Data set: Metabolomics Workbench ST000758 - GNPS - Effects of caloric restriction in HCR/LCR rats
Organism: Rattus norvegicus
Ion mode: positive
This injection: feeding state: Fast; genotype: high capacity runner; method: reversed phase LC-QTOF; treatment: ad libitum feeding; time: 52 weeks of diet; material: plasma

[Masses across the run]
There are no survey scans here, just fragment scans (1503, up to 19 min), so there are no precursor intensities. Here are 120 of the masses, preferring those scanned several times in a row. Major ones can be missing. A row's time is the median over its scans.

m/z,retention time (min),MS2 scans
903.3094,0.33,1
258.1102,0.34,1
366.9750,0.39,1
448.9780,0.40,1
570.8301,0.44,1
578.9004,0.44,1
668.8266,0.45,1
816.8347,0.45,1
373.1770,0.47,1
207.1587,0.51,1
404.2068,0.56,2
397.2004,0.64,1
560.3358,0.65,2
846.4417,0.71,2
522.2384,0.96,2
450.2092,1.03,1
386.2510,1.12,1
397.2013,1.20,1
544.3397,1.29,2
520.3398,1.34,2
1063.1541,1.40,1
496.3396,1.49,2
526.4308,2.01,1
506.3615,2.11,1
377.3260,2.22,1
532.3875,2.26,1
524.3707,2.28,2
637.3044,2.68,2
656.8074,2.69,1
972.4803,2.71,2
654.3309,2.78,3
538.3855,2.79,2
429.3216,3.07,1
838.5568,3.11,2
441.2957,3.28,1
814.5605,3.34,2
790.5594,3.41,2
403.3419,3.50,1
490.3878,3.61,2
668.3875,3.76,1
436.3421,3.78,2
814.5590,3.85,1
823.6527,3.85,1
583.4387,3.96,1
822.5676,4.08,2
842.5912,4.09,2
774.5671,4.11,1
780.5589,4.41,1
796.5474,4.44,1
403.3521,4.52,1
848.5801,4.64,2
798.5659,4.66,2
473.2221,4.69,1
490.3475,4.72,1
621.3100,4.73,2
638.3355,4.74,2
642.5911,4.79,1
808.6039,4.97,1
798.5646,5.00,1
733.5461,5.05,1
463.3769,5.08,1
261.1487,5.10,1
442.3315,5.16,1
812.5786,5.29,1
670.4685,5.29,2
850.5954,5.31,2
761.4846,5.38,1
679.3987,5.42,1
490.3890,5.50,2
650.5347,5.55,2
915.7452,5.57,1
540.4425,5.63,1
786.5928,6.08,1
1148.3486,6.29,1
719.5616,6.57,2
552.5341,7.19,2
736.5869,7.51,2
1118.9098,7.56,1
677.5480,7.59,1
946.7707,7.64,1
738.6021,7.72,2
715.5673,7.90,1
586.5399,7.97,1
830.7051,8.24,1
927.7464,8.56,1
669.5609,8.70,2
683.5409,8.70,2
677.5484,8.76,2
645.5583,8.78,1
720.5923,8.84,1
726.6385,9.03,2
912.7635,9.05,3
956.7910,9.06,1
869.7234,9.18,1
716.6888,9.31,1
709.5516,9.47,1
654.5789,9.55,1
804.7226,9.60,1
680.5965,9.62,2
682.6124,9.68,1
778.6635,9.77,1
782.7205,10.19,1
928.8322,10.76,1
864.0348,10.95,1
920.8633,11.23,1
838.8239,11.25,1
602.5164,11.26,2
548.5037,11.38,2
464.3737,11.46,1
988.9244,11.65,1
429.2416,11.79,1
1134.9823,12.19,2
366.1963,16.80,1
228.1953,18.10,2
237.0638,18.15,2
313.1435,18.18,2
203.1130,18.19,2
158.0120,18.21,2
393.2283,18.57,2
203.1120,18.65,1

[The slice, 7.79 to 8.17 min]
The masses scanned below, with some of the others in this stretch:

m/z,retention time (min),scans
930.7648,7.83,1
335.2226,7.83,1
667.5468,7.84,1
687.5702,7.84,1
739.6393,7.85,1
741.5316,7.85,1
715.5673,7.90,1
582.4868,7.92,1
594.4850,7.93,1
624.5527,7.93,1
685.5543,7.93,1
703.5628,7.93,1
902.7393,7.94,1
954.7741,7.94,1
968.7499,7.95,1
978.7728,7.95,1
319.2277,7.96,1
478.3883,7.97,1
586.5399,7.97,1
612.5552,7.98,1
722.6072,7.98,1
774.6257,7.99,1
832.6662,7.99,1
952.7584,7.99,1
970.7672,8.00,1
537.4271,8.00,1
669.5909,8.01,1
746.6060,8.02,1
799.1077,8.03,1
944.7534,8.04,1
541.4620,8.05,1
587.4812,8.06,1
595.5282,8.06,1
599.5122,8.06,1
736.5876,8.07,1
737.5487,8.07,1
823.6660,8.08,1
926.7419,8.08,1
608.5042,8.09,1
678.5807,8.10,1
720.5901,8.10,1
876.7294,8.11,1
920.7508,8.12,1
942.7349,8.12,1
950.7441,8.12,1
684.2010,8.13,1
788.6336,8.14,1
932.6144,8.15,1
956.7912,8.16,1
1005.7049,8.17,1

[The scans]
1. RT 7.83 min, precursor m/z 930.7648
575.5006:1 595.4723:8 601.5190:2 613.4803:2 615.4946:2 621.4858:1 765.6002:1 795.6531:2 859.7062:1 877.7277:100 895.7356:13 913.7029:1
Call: Best ion formula, uncertain: C57H102NO8+. What was isolated is the M+2 isotope of that ion.

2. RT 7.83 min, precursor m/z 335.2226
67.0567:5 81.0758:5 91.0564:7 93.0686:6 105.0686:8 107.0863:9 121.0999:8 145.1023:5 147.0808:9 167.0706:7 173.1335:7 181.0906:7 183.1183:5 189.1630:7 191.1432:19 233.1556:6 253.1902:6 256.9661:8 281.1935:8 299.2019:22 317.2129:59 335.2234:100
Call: Composition C20H31O4+; not identified further.
Fragment ions: 335.2234 C20H31O4+ precursor | 317.2129 C20H29O3+ (loss of H2O) | 299.2019 C20H27O2+ (loss of 2 H2O) | 233.1556 C15H21O2+ (loss of C5H10O2) | 191.1432 C13H19O+ (loss of C7H12O3) | 189.1630 C14H21+ (loss of C6H10O4) | 183.1183 C14H15+ | 173.1335 C13H17+ (loss of C7H14O4) | 167.0706 C9H11O3+ (loss of C11H20O) | 147.0808 C10H11O+ (loss of C10H20O3) | 145.1023 C11H13+ (loss of C9H18O4) | 107.0863 C8H11+

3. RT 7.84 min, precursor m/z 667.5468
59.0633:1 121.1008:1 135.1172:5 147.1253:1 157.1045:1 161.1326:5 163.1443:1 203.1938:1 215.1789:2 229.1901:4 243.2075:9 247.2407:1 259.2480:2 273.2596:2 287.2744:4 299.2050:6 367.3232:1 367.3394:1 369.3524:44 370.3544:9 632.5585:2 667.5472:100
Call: Low-mass fragments fit 161.1326 C12H17+, 135.1172 C10H15+.

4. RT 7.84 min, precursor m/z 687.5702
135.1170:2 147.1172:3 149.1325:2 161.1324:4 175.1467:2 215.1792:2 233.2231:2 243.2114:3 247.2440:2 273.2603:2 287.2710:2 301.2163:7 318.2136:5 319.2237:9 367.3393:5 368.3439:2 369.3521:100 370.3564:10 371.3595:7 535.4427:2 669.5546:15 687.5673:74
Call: Ion C47H75O3+, likely [M+H]+ of C47H74O3; structure open. This scan alone may not settle the call.
Fragment ions: 687.5673 C47H75O3+ precursor | 369.3521 C27H45+ | 367.3393 C27H43+ | 301.2163 C20H29O2+ | 161.1324 C12H17+

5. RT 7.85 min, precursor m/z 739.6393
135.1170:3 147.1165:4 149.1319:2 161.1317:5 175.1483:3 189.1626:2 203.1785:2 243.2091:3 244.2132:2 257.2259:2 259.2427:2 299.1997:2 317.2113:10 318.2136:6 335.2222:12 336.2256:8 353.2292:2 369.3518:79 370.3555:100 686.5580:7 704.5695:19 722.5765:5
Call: Best ion formula, uncertain: C52H83O2+.

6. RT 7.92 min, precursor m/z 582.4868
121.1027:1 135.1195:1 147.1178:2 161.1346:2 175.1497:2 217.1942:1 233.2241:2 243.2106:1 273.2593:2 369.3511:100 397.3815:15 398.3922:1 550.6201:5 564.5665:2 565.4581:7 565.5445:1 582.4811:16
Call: Ion C38H64NO3+, likely [M+NH4]+ of C38H60O3; structure open. Class: Steroids and steroid derivatives.
Fragment ions: 397.3815 C29H49+ (loss of C9H15NO3) | 369.3511 C27H45+
Chance of each structure for C38H60O3 [M+NH4]+: 7% CC(C)CCCC(C)C1CCC2C3CC=C4CC(OC(=O)C56CC7CC(CC(C7)C5O)C6)CCC4(C)C3CCC12C (in silico) | 4% CCCCCCc1ccc(C(=O)OC2CCC3(C)C(=CCC4C3CCC3(C)C(C(C)CCCC(C)C)CCC43)C2)o1 (in silico) | 89% something else

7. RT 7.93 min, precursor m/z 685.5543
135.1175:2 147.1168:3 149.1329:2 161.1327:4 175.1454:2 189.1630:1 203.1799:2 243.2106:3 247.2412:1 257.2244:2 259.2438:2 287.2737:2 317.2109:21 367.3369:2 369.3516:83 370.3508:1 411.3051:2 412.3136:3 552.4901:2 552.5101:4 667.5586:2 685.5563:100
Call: Best ion formula, uncertain: C47H73O3+.
Fragment ions: 685.5563 C47H73O3+ precursor | 369.3516 C27H45+ | 317.2109 C20H29O3+ | 161.1327 C12H17+
Chance of each structure: 12% CCCCCC(O)C=CC1C(=O)C=CC1CC=CCCCC(=O)OC1CCC2(C)C(=CCC3C2CCC2(C)C(C(C)CCCC(C)C)CCC32)C1 as [M+H-H2O]+ | 5% CCCCCC=CC=C1C(=O)C=CC1CC=CCCCC(=O)OC1CCC2(C)C(=CCC3C2CCC2(C)C(C(C)CCCC(C)C)CCC32)C1 as [M+H]+ (in silico) | 5% CCCCCC(O)C=CC1C(O)CC(=O)C1CC=CCCCC(=O)OC1CCC2(C)C(=CCC3C2CCC2(C)C(C(C)CCCC(C)C)CCC32)C1 as [M+H-2H2O]+ | 78% something else

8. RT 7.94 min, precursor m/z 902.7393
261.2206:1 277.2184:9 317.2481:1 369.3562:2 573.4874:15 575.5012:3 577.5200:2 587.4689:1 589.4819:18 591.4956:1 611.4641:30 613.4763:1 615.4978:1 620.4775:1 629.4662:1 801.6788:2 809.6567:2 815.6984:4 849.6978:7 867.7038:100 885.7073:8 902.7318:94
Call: Precursor loses H2O + NH3 to 867.7038. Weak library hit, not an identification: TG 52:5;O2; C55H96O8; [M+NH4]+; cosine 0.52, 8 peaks.

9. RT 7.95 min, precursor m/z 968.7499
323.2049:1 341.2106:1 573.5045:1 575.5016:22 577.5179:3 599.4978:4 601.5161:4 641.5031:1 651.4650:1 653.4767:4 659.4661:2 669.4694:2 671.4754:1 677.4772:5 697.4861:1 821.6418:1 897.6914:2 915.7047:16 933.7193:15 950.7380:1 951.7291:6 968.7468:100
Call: Precursor loses NH3 to 951.7291, H2O + NH3 to 933.7193.

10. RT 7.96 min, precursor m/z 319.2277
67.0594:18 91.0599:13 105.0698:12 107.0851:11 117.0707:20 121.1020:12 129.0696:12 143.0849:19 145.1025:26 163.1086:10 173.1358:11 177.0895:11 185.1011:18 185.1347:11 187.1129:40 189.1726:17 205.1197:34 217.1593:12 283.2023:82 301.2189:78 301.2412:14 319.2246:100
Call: Precursor loses H2O to 301.2189. Low-mass fragments fit 145.1025 C11H13+, 129.0696 C10H9+, 121.1020 C9H13+, 117.0707 C9H9+, 107.0851 C8H11+, 105.0698 C8H9+.

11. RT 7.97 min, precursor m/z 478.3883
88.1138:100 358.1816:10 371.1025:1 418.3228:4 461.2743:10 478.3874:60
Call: Best ion formula, uncertain: C29H52NO4+. This scan alone may not settle the call. Much of the strong signal is not assigned to this ion.

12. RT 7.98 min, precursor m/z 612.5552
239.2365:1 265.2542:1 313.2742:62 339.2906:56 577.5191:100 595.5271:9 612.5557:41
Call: [M+NH4]+ of DG 16:0_18:1, C37H70O5 (rule-based lipid annotation). Double-bond positions are not determined.
Fragment ions: 612.5557 C37H74NO5+ precursor | 595.5271 C37H71O5+ (loss of NH3) | 577.5191 C37H69O4+ (loss of H2O + NH3) | 339.2906 C21H39O3+ | 313.2742 C19H37O3+

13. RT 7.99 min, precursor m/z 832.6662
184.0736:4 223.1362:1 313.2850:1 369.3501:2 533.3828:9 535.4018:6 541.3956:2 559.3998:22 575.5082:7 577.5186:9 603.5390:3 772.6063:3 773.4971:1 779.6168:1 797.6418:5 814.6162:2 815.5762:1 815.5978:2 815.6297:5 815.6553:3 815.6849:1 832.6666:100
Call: Best ion formula, uncertain: C50H90NO8+.
Fragment ions: 832.6666 C50H90NO8+ precursor | 779.6168 C50H83O6+ (loss of 2 H2O + NH3) | 772.6063 C47H82NO7+ (loss of C3H8O) | 603.5390 C39H71O4+ | 577.5186 C37H69O4+ | 575.5082 C37H67O4+ | 559.3998 C34H55O6+ | 535.4018 C32H55O6+ | 533.3828 C32H53O6+ | 369.3501 C27H45+

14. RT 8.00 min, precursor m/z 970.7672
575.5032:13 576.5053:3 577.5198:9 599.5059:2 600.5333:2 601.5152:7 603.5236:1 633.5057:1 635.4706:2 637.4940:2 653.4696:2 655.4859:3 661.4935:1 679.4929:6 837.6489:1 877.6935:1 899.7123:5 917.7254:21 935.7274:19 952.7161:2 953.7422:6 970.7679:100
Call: Best ion formula, uncertain: C59H104NO9+.
Fragment ions: 970.7679 C59H104NO9+ precursor | 953.7422 C59H101O9+ (loss of NH3) | 917.7254 C59H97O7+ (loss of 2 H2O + NH3) | 899.7123 C59H95O6+ | 877.6935 C56H93O7+ | 655.4859 C40H65NO6+• | 599.5059 C39H67O4+ | 577.5198 C37H69O4+ | 575.5032 C37H67O4+

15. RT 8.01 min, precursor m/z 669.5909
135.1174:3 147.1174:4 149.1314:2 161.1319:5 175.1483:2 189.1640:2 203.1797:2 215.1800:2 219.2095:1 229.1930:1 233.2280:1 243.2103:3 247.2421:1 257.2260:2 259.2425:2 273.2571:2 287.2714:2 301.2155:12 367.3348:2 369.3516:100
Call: Ranked ion formulas (unconfirmed): C46H78NaO+ 0.08.

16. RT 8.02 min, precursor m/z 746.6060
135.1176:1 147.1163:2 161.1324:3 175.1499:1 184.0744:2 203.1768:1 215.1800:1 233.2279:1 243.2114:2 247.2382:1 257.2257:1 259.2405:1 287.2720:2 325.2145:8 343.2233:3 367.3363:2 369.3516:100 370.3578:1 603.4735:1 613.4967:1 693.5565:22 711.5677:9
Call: Probably CE 22:6;O2, C49H76O4, as [M+NH4]+.
Fragment ions: 369.3516 C27H45+

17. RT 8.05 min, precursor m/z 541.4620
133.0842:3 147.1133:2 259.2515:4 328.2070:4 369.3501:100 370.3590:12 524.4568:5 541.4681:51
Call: Ranked ion formulas (unconfirmed): C36H61O3+ 0.51. Top candidate: [M+H]+ of C36H60O3.

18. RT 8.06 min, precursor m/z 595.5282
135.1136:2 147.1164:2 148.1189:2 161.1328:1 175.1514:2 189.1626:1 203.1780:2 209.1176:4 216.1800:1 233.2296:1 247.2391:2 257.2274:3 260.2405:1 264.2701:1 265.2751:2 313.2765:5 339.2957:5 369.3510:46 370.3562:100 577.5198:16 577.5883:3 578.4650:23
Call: Comes out with scan 12, and the two masses fit one molecule, C37H70O5, as [M+NH4]+ there and [M+H]+ here. So this ion is probably C37H71O5+.

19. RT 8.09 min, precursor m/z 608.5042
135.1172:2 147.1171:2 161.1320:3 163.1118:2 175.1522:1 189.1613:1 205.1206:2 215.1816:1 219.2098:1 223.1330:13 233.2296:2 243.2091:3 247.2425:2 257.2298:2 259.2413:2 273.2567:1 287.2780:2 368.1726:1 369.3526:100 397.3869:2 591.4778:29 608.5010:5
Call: Tentatively Cc1ccc(OCCCCCC(=O)OC2CCC3(C)C(=CCC4C3CCC3(C)C(C(C)CCCC(C)C)CCC43)C2)cc1 or a related isomer (C40H62O3, [M+NH4]+).
Fragment ions: 608.5010 C40H66NO3+ precursor | 591.4778 C40H63O3+ (loss of NH3) | 369.3526 C27H45+ | 223.1330 C13H19O3+

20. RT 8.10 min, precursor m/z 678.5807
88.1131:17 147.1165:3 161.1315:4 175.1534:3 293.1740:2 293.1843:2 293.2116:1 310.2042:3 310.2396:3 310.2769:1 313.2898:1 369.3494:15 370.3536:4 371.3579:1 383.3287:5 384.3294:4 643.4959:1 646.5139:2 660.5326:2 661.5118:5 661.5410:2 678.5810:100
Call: Best ion formula, uncertain: C45H76NO3+. Another ion of the same compound would help confirm this.

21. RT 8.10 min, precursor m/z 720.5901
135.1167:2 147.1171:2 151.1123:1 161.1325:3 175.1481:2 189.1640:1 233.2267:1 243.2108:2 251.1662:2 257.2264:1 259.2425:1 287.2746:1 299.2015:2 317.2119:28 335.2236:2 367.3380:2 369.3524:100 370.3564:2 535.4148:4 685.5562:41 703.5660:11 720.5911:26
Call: [M+NH4]+ of C47H74O4; best candidate, uncertain: CCCCCC(O)C=CC1C(=O)C=CC1CC=CCCCC(=O)OC1CCC2(C)C(=CCC3C2CCC2(C)C(C(C)CCCC(C)C)CCC32)C1. Class: Steroids and steroid derivatives.
Fragment ions: 720.5911 C47H78NO4+ precursor | 703.5660 C47H75O4+ (loss of NH3) | 685.5562 C47H73O3+ (loss of H2O + NH3) | 369.3524 C27H45+ | 317.2119 C20H29O3+
Chance of each structure for C47H74O4 [M+NH4]+: 60% CCCCCC(O)C=CC1C(=O)C=CC1CC=CCCCC(=O)OC1CCC2(C)C(=CCC3C2CCC2(C)C(C(C)CCCC(C)C)CCC32)C1 | 40% something else

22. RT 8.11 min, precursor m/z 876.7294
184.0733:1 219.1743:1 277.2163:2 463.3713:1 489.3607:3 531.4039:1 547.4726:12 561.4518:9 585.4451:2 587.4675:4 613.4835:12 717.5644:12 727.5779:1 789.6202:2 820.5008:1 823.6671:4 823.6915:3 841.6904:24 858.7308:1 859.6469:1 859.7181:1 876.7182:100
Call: Best ion formula, uncertain: C53H98NO8+.
Fragment ions: 841.6904 C53H93O7+ (loss of H2O + NH3) | 823.6915 C49H93NO8+• | 717.5644 C44H77O7+ (loss of C9H21NO) | 587.4675 C37H63O5+ | 561.4518 C35H61O5+ | 547.4726 C35H63O4+ | 531.4039 C33H55O5+ | 489.3607 C30H49O5+ | 277.2163 C18H29O2+ | 219.1743 C15H23O+

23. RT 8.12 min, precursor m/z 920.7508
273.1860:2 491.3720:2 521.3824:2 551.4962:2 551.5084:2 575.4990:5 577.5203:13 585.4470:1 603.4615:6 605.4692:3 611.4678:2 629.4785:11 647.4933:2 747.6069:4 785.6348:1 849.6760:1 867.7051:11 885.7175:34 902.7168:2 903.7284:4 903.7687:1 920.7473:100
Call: Precursor loses NH3 to 903.7284, H2O + NH3 to 885.7175.

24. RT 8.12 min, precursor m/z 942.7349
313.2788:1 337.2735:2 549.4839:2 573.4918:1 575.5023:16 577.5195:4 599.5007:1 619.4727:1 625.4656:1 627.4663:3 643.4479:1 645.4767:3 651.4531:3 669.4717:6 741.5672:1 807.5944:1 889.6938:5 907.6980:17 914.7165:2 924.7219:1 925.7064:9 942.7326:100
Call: Best ion formula, uncertain: C55H101NNaO9+. Another ion of the same compound would help confirm this.
Fragment ions: 942.7326 C55H101NNaO9+ precursor | 925.7064 C55H98NaO9+ (loss of NH3) | 914.7165 C54H99NaO9+• | 741.5672 C44H78NaO7+ | 669.4717 C39H66NaO7+ | 645.4767 C39H65O7+ | 599.5007 C37H68NaO4+ | 573.4918 C37H65O4+ | 549.4839 C33H66NaO4+

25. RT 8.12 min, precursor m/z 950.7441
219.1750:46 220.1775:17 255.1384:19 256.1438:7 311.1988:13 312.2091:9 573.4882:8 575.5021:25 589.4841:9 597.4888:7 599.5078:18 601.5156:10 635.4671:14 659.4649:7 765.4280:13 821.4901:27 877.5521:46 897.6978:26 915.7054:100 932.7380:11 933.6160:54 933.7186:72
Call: Precursor loses NH3 to 933.7186, H2O to 932.7380.

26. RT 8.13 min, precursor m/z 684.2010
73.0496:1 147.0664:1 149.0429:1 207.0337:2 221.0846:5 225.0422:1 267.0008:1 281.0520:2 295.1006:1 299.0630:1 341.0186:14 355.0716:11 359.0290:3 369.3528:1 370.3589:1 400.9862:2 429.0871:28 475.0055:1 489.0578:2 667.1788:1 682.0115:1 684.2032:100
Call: Reads as siloxane background ion.

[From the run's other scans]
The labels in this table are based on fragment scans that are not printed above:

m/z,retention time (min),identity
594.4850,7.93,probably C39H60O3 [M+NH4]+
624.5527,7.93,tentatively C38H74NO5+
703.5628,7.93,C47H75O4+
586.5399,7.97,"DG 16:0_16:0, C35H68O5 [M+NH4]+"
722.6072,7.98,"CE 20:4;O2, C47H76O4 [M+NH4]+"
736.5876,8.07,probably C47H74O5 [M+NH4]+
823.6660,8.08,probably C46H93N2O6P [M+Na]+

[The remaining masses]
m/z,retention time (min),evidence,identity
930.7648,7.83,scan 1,perhaps an isotope peak of C57H102NO8+
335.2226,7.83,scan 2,C20H31O4+
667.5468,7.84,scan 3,unknown
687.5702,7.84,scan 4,probably C47H74O3 [M+H]+
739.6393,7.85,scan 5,tentatively C52H83O2+
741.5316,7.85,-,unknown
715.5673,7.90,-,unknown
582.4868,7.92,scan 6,probably C38H60O3 [M+NH4]+
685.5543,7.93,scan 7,tentatively C47H73O3+
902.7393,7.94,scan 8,unknown
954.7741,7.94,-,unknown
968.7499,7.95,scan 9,unknown
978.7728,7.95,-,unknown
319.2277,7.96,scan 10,unknown
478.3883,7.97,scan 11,tentatively C29H52NO4+ (the spectrum may be mixed)
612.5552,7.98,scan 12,"DG 16:0_18:1, C37H70O5 [M+NH4]+"
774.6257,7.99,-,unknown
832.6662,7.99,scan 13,tentatively C50H90NO8+
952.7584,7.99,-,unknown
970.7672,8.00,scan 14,tentatively C59H104NO9+
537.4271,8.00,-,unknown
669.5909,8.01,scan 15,unknown
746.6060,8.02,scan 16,"likely CE 22:6;O2, C49H76O4 [M+NH4]+"
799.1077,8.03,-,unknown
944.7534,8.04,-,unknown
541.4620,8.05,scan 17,unknown
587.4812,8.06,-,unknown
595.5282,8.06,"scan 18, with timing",probably [M+H]+ of the molecule that gives 612.5552 (DG 16:0_18:1)
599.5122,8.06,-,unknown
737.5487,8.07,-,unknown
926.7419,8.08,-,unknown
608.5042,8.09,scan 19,"tentatively Cc1ccc(OCCCCCC(=O)OC2CCC3(C)C(=CCC4C3CCC3(C)C(C(C)CCCC(C)C)CCC43)C2)cc1 or an isomer, C40H62O3 [M+NH4]+"
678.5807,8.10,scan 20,tentatively C45H76NO3+
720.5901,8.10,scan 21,"tentatively CCCCCC(O)C=CC1C(=O)C=CC1CC=CCCCC(=O)OC1CCC2(C)C(=CCC3C2CCC2(C)C(C(C)CCCC(C)C)CCC32)C1, C47H74O4 [M+NH4]+"
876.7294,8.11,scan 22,tentatively C53H98NO8+
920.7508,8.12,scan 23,unknown
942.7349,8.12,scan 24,tentatively C55H101NNaO9+
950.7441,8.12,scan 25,unknown
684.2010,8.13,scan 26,probably a siloxane background ion
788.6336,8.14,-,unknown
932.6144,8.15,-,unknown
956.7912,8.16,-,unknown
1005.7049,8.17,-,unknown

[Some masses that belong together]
- At 7.98 min, 2 masses probably come from one molecule, DG 16:0_18:1 (C37H70O5): 612.5552 [M+NH4]+ and 595.5282 [M+H]+.